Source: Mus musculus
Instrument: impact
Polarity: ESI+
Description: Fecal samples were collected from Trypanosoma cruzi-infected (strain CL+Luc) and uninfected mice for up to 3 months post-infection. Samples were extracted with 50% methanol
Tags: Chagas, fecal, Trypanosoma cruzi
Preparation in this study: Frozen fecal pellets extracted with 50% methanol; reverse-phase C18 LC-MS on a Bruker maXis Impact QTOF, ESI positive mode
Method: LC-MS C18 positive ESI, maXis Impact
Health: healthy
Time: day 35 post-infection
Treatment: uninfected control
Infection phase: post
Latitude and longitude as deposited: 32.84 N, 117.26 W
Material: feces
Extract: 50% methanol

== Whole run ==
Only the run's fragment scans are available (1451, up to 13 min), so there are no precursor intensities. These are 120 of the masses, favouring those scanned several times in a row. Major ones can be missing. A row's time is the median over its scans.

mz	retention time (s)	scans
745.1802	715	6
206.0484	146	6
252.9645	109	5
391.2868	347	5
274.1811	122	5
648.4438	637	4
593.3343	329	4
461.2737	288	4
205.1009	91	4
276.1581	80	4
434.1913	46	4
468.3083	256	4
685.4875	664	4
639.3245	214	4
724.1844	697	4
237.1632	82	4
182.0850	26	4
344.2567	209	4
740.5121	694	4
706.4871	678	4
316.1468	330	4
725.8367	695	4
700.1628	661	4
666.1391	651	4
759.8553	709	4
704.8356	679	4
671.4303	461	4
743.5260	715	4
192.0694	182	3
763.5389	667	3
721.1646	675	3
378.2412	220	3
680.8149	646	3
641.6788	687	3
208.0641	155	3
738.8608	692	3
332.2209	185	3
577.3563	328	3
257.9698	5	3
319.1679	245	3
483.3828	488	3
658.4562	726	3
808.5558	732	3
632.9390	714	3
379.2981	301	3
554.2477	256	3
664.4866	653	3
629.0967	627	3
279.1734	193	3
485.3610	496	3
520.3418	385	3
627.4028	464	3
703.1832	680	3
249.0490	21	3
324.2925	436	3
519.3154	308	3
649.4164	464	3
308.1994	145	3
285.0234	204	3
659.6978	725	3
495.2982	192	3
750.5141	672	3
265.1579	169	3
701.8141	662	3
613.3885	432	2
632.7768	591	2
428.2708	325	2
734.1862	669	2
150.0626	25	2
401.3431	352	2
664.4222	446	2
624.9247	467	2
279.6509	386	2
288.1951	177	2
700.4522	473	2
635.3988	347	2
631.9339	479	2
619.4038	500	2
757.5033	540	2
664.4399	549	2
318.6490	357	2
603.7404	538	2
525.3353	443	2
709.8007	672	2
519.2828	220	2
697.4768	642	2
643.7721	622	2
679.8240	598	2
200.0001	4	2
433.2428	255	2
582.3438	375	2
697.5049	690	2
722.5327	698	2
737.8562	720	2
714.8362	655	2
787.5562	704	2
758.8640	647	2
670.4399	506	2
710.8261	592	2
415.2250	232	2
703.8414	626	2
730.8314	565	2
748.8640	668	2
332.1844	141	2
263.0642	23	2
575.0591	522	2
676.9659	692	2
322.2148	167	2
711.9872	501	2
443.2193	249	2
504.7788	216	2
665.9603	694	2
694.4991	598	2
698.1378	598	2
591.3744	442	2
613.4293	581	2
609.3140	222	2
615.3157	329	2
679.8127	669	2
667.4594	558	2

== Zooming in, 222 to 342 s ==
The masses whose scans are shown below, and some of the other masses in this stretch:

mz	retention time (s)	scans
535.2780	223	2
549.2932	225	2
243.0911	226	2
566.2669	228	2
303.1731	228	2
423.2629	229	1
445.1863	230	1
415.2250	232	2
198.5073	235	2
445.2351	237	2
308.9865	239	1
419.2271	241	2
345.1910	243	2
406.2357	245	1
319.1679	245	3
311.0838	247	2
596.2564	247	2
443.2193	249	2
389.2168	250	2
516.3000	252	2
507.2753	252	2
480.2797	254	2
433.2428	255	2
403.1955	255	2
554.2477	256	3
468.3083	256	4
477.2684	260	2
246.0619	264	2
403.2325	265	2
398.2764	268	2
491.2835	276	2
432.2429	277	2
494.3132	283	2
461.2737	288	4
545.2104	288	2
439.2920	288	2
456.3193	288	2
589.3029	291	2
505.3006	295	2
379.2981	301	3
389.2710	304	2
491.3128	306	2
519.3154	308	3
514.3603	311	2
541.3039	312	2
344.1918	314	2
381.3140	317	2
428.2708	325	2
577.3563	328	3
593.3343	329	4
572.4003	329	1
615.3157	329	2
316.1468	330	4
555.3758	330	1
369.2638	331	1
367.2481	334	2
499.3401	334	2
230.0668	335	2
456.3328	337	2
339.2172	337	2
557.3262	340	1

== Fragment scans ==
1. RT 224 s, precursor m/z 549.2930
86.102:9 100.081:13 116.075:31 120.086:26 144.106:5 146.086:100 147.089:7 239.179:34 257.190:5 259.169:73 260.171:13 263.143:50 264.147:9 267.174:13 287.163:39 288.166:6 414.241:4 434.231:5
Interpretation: Tentative composition C27H41N4O8+. (p = 0.63).
Assigned peaks:
- 414.241 C23H32N3O4+
- 434.231 C22H32N3O6+

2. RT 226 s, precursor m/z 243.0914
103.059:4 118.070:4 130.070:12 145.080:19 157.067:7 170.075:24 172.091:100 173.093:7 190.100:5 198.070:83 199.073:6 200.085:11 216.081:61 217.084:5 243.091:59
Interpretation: [M+H]+ of C12H10N4O2, probably lumichrome, Cc1cc2nc3[nH]c(=O)[nH]c(=O)c3nc2cc1C. Some main peaks are unassigned, so the spectrum may be mixed.

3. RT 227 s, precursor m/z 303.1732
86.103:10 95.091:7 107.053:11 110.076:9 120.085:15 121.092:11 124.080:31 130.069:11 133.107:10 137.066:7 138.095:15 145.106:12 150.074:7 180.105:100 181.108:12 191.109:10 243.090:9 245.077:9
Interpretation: Tentative composition C17H23N2O3+. A better scan would help confirm this. Some main peaks are unassigned, so the spectrum may be mixed.

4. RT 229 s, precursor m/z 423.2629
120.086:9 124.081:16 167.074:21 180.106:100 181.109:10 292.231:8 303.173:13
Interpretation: Tentative composition C21H35N4O5+. Some main peaks are unassigned, so the spectrum may be mixed.

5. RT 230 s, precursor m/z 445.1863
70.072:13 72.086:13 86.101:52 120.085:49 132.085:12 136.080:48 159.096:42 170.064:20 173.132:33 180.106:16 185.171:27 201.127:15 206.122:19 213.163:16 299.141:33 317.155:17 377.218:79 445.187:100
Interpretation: Not annotated.

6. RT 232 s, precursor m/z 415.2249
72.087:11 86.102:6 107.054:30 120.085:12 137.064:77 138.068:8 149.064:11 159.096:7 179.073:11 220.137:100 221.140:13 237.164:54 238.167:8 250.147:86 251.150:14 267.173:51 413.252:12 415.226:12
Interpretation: Ion formula C23H31N2O5+; adduct and structure open. A better scan would help confirm this.

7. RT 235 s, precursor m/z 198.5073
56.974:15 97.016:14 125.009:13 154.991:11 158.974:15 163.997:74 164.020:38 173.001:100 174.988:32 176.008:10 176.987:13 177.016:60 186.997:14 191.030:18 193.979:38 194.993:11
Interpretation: Likely inorganic or metal-containing ion. A better scan would help confirm this. (p = 0.69)

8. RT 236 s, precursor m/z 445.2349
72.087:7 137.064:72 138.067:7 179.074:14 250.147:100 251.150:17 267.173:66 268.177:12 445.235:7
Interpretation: Tentatively JBIR-94, COc1cc(CCC(=O)NCCCCNC(=O)CCc2ccc(O)c(OC)c2)ccc1O (C24H32N2O6, [M+H]+). (p = 0.67). Likely class: Phenols.
Assigned peaks:
- 250.147 C14H20NO3+
- 267.173 C14H23N2O3+
- 445.235 precursor
Possible structures for C24H32N2O6 [M+H]+ (probability):
- 67% JBIR-94, COc1cc(CCC(=O)NCCCCNC(=O)CCc2ccc(O)c(OC)c2)ccc1O
- 33% not listed

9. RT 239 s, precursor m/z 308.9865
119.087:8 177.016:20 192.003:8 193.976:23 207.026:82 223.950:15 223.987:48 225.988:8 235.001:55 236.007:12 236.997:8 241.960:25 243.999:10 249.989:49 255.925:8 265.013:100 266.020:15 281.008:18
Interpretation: Ranked ion formulas (unconfirmed): C8H9N2O7S2+, score 0.18.

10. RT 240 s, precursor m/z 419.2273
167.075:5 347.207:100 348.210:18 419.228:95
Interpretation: Likely formula C18H36O9 ([M+Na]+, ion C18H36NaO9+). (p = 0.89). Likely class: Carboxylic acids and derivatives.
Possible structures for C18H36O9 [M+Na]+ (probability):
- 6% CCCOCCOCCOCCOCCOCCOCCOCCC(=O)O
- 4% O=C(O)CCOCCCOCCCOCCCOCCCOCC(O)CO (in silico)
- 4% CC(C)OCCOCCOCCOCCOCCOCCOCCC(=O)O
- 3% COCCOCCOCCOCCOCCCOCCCOCCC(=O)O (in silico)
- 83% not listed

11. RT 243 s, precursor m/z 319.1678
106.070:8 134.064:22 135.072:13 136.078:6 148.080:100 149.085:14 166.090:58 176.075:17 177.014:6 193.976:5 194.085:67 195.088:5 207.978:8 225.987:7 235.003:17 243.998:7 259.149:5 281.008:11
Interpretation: Tentative composition C17H23N2O4+. A better scan would help confirm this. Some main peaks are unassigned, so the spectrum may be mixed.

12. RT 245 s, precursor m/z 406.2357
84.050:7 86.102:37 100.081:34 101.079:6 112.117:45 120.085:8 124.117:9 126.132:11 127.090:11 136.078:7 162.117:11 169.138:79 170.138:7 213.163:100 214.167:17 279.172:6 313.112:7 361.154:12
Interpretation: Tentative composition C21H32N3O5+. A better scan would help confirm this. Some main peaks are unassigned, so the spectrum may be mixed.

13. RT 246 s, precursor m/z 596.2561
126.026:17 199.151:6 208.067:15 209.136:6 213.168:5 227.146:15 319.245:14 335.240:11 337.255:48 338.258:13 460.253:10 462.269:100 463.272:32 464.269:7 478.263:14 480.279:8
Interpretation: Tentatively 3-Sulfocholyltaurine, CC(CCC(=O)NCCS(=O)(=O)O)C1CCC2C3C(O)CC4CC(OS(=O)(=O)O)CCC4(C)C3CC(O)C12C or a related isomer (C26H45NO10S2, [M+H]+). (p = 0.52). Likely class: Steroids and steroid derivatives.
Assigned peaks:
- 199.151 C12H23S+
- 213.168 C13H25S+
Possible structures for C26H45NO10S2 [M+H]+ (probability):
- 40% 3-Sulfocholyltaurine, CC(CCC(=O)NCCS(=O)(=O)O)C1CCC2C3C(O)CC4CC(OS(=O)(=O)O)CCC4(C)C3CC(O)C12C
- 13% CC(CCC(=O)NCCS(=O)(=O)O)C1CCC2C3C(OS(=O)(=O)O)CC4CC(O)CCC4(C)C3CC(O)C12C
- 6% CC(CCC(=O)NCCS(=O)(=O)O)C1CCC2C3C(OS(=O)(=O)O)C(O)C4CC(O)CCC4(C)C3CCC12C
- 41% not listed

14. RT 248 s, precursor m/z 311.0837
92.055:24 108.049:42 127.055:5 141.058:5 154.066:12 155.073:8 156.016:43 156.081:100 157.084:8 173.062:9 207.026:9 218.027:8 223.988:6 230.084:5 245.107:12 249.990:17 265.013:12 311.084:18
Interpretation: [M+H]+ of C12H14N4O4S, probably Sulfadimethoxine, COc1cc(NS(=O)(=O)c2ccc(N)cc2)nc(OC)n1. (p = 0.77). Likely class: Benzene and substituted derivatives.
Assigned peaks:
- 92.055 C3H10NS+
- 108.049 C3H10NOS+
- 127.055 C10H7+
- 156.081 C11H10N+
- 311.084 precursor
Possible structures for C12H14N4O4S [M+H]+ (probability):
- 77% Sulfadimethoxine, COc1cc(NS(=O)(=O)c2ccc(N)cc2)nc(OC)n1
- 9% sulphamoprine, COc1cc(OC)nc(NS(=O)(=O)c2ccc(N)cc2)n1
- 5% Sulfadoxine, COc1ncnc(NS(=O)(=O)c2ccc(N)cc2)c1OC
- 9% not listed

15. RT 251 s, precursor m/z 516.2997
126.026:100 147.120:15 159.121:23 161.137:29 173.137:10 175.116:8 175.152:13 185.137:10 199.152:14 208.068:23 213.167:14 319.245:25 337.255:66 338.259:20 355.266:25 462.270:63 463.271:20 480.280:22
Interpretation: Ion formula C26H46NO7S+; adduct and structure open. (p = 1.00). Likely class: Steroids and steroid derivatives.
Assigned peaks:
- 147.120 C8H19S+
- 159.121 C9H19S+
- 161.137 C9H21S+
- 173.137 C10H21S+
- 175.116 C9H19OS+
- 185.137 C11H21S+
- 199.152 C12H23S+
- 213.167 C13H25S+
- 462.270 C26H40NO4S+ (3 H2O lost)
- 480.280 C26H42NO5S+ (2 H2O lost)

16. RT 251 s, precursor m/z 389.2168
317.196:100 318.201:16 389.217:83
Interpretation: Likely formula C17H34O8 ([M+Na]+, ion C17H34NaO8+). A better scan would help confirm this. (p = 0.75).
Possible structures for C17H34O8 [M+Na]+ (probability):
- 23% CCCCOCCOCCOCCOCCOCCOCCC(=O)O
- 77% not listed

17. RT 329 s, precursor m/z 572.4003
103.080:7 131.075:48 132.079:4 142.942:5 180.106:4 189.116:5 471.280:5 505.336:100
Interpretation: Ion formula C27H58NO11+; adduct and structure open. (p = 0.90). Likely class: Organooxygen compounds. A better scan would help confirm this.
Assigned peaks:
- 471.280 C21H43O11+
- 505.336 C26H49O9+

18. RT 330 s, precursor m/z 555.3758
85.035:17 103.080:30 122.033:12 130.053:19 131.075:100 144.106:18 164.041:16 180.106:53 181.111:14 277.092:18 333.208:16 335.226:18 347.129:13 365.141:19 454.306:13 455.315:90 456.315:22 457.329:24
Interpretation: Tentative composition C27H55O11+. Another ion of the same compound would help confirm this. Some main peaks are unassigned, so the spectrum may be mixed.

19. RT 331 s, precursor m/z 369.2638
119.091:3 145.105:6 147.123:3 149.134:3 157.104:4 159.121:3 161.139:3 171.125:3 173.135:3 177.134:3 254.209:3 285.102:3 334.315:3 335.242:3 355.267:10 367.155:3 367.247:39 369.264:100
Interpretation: Tentative composition C21H37O5+. Another ion of the same compound would help confirm this.

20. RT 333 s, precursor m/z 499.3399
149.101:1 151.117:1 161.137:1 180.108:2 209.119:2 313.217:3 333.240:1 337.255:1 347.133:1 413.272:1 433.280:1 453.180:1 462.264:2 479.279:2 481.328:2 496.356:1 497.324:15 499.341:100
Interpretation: Tentative composition C29H48NaO5+. A better scan would help confirm this.

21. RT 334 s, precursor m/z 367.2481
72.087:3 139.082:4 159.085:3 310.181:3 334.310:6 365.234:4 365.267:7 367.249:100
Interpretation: Tentative composition C19H36NaO5+. Another ion of the same compound would help confirm this.

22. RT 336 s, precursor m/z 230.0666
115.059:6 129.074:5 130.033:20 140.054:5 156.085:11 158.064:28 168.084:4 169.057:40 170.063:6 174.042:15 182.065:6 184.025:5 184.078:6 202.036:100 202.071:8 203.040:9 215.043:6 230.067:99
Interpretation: Mass differences fit C2H4 to 202.036. Ranked ion formulas (unconfirmed): C10H16NOS2+, score 0.43.

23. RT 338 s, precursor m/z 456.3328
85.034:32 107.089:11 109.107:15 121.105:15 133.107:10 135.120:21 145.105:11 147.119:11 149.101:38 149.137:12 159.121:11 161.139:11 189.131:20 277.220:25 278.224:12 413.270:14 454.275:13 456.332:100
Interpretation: Tentative composition C25H46NO6+.

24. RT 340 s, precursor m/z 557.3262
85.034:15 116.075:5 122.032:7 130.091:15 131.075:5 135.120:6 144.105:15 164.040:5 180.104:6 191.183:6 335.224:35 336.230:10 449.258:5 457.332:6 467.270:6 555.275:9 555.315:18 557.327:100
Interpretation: Not annotated.

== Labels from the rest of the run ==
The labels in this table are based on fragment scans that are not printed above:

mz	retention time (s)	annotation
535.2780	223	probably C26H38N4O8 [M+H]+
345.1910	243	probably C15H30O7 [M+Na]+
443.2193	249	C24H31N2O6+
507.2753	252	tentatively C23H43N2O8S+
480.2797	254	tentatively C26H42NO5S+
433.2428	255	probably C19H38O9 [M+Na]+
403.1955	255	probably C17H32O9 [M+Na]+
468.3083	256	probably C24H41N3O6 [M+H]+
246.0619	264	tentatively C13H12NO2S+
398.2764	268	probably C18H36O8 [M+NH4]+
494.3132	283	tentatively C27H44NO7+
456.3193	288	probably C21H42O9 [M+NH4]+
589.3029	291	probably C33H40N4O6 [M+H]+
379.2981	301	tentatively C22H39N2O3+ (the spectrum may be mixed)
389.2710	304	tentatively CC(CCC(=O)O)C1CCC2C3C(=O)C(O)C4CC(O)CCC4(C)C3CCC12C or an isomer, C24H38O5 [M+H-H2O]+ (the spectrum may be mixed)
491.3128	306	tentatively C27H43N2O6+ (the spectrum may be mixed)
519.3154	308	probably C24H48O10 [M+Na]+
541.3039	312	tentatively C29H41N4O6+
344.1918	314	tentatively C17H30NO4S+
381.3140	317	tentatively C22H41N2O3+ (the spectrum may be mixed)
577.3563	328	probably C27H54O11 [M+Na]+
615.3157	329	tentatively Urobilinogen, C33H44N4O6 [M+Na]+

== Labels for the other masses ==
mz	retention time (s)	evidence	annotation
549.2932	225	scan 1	tentatively C27H41N4O8+
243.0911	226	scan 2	likely lumichrome, C12H10N4O2 [M+H]+ (the spectrum may be mixed)
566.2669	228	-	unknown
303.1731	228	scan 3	tentatively C17H23N2O3+ (the spectrum may be mixed)
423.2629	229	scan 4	tentatively C21H35N4O5+ (the spectrum may be mixed)
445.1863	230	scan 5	unknown
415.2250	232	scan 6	probably C23H31N2O5+
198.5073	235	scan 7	probably an inorganic or metal-containing ion
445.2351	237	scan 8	tentatively JBIR-94, C24H32N2O6 [M+H]+
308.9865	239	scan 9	unknown
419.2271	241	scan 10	probably C18H36O9 [M+Na]+
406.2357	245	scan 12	tentatively C21H32N3O5+ (the spectrum may be mixed)
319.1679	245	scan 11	tentatively C17H23N2O4+ (the spectrum may be mixed)
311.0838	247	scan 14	likely Sulfadimethoxine, C12H14N4O4S [M+H]+, often an added standard
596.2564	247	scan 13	tentatively 3-Sulfocholyltaurine or an isomer, C26H45NO10S2 [M+H]+
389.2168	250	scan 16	probably C17H34O8 [M+Na]+
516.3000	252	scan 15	C26H46NO7S+
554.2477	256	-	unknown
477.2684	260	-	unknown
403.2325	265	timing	probably [M+Na]+ of the molecule that gives 398.2764 (C18H36O8)
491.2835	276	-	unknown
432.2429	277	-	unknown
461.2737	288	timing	probably [M+Na]+ of the molecule that gives 456.3193 (C21H42O9)
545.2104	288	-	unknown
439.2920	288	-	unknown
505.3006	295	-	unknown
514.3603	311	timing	probably [M+NH4]+ of the molecule that gives 519.3154 (C24H48O10)
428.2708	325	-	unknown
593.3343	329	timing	probably [M+H]+ of the molecule that gives 615.3157 (tentatively Urobilinogen)
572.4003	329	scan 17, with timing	probably [M+NH4]+ of the molecule that gives 577.3563 (C27H54O11)
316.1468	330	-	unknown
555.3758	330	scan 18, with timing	probably [M+H]+ of the molecule that gives 577.3563 (C27H54O11)
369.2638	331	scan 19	tentatively C21H37O5+
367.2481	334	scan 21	tentatively C19H36NaO5+
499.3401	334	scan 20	tentatively C29H48NaO5+
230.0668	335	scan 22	unknown
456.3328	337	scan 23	tentatively C25H46NO6+
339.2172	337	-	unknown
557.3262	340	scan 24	unknown

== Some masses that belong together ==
- At 268 s, 2 masses probably come from one molecule, C18H36O8: 398.2764 [M+NH4]+ and 403.2325 [M+Na]+.
- At 288 s, 2 masses probably come from one molecule, C21H42O9: 456.3193 [M+NH4]+ and 461.2737 [M+Na]+.
- At 308 s, 2 masses probably come from one molecule, C24H48O10: 519.3154 [M+Na]+ and 514.3603 [M+NH4]+.
- At 328 s, 3 masses probably come from one molecule, C27H54O11: 577.3563 [M+Na]+, 555.3758 [M+H]+ and 572.4003 [M+NH4]+.
- At 329 s, 2 masses probably come from one molecule, tentatively Urobilinogen (C33H44N4O6): 615.3157 [M+Na]+ and 593.3343 [M+H]+.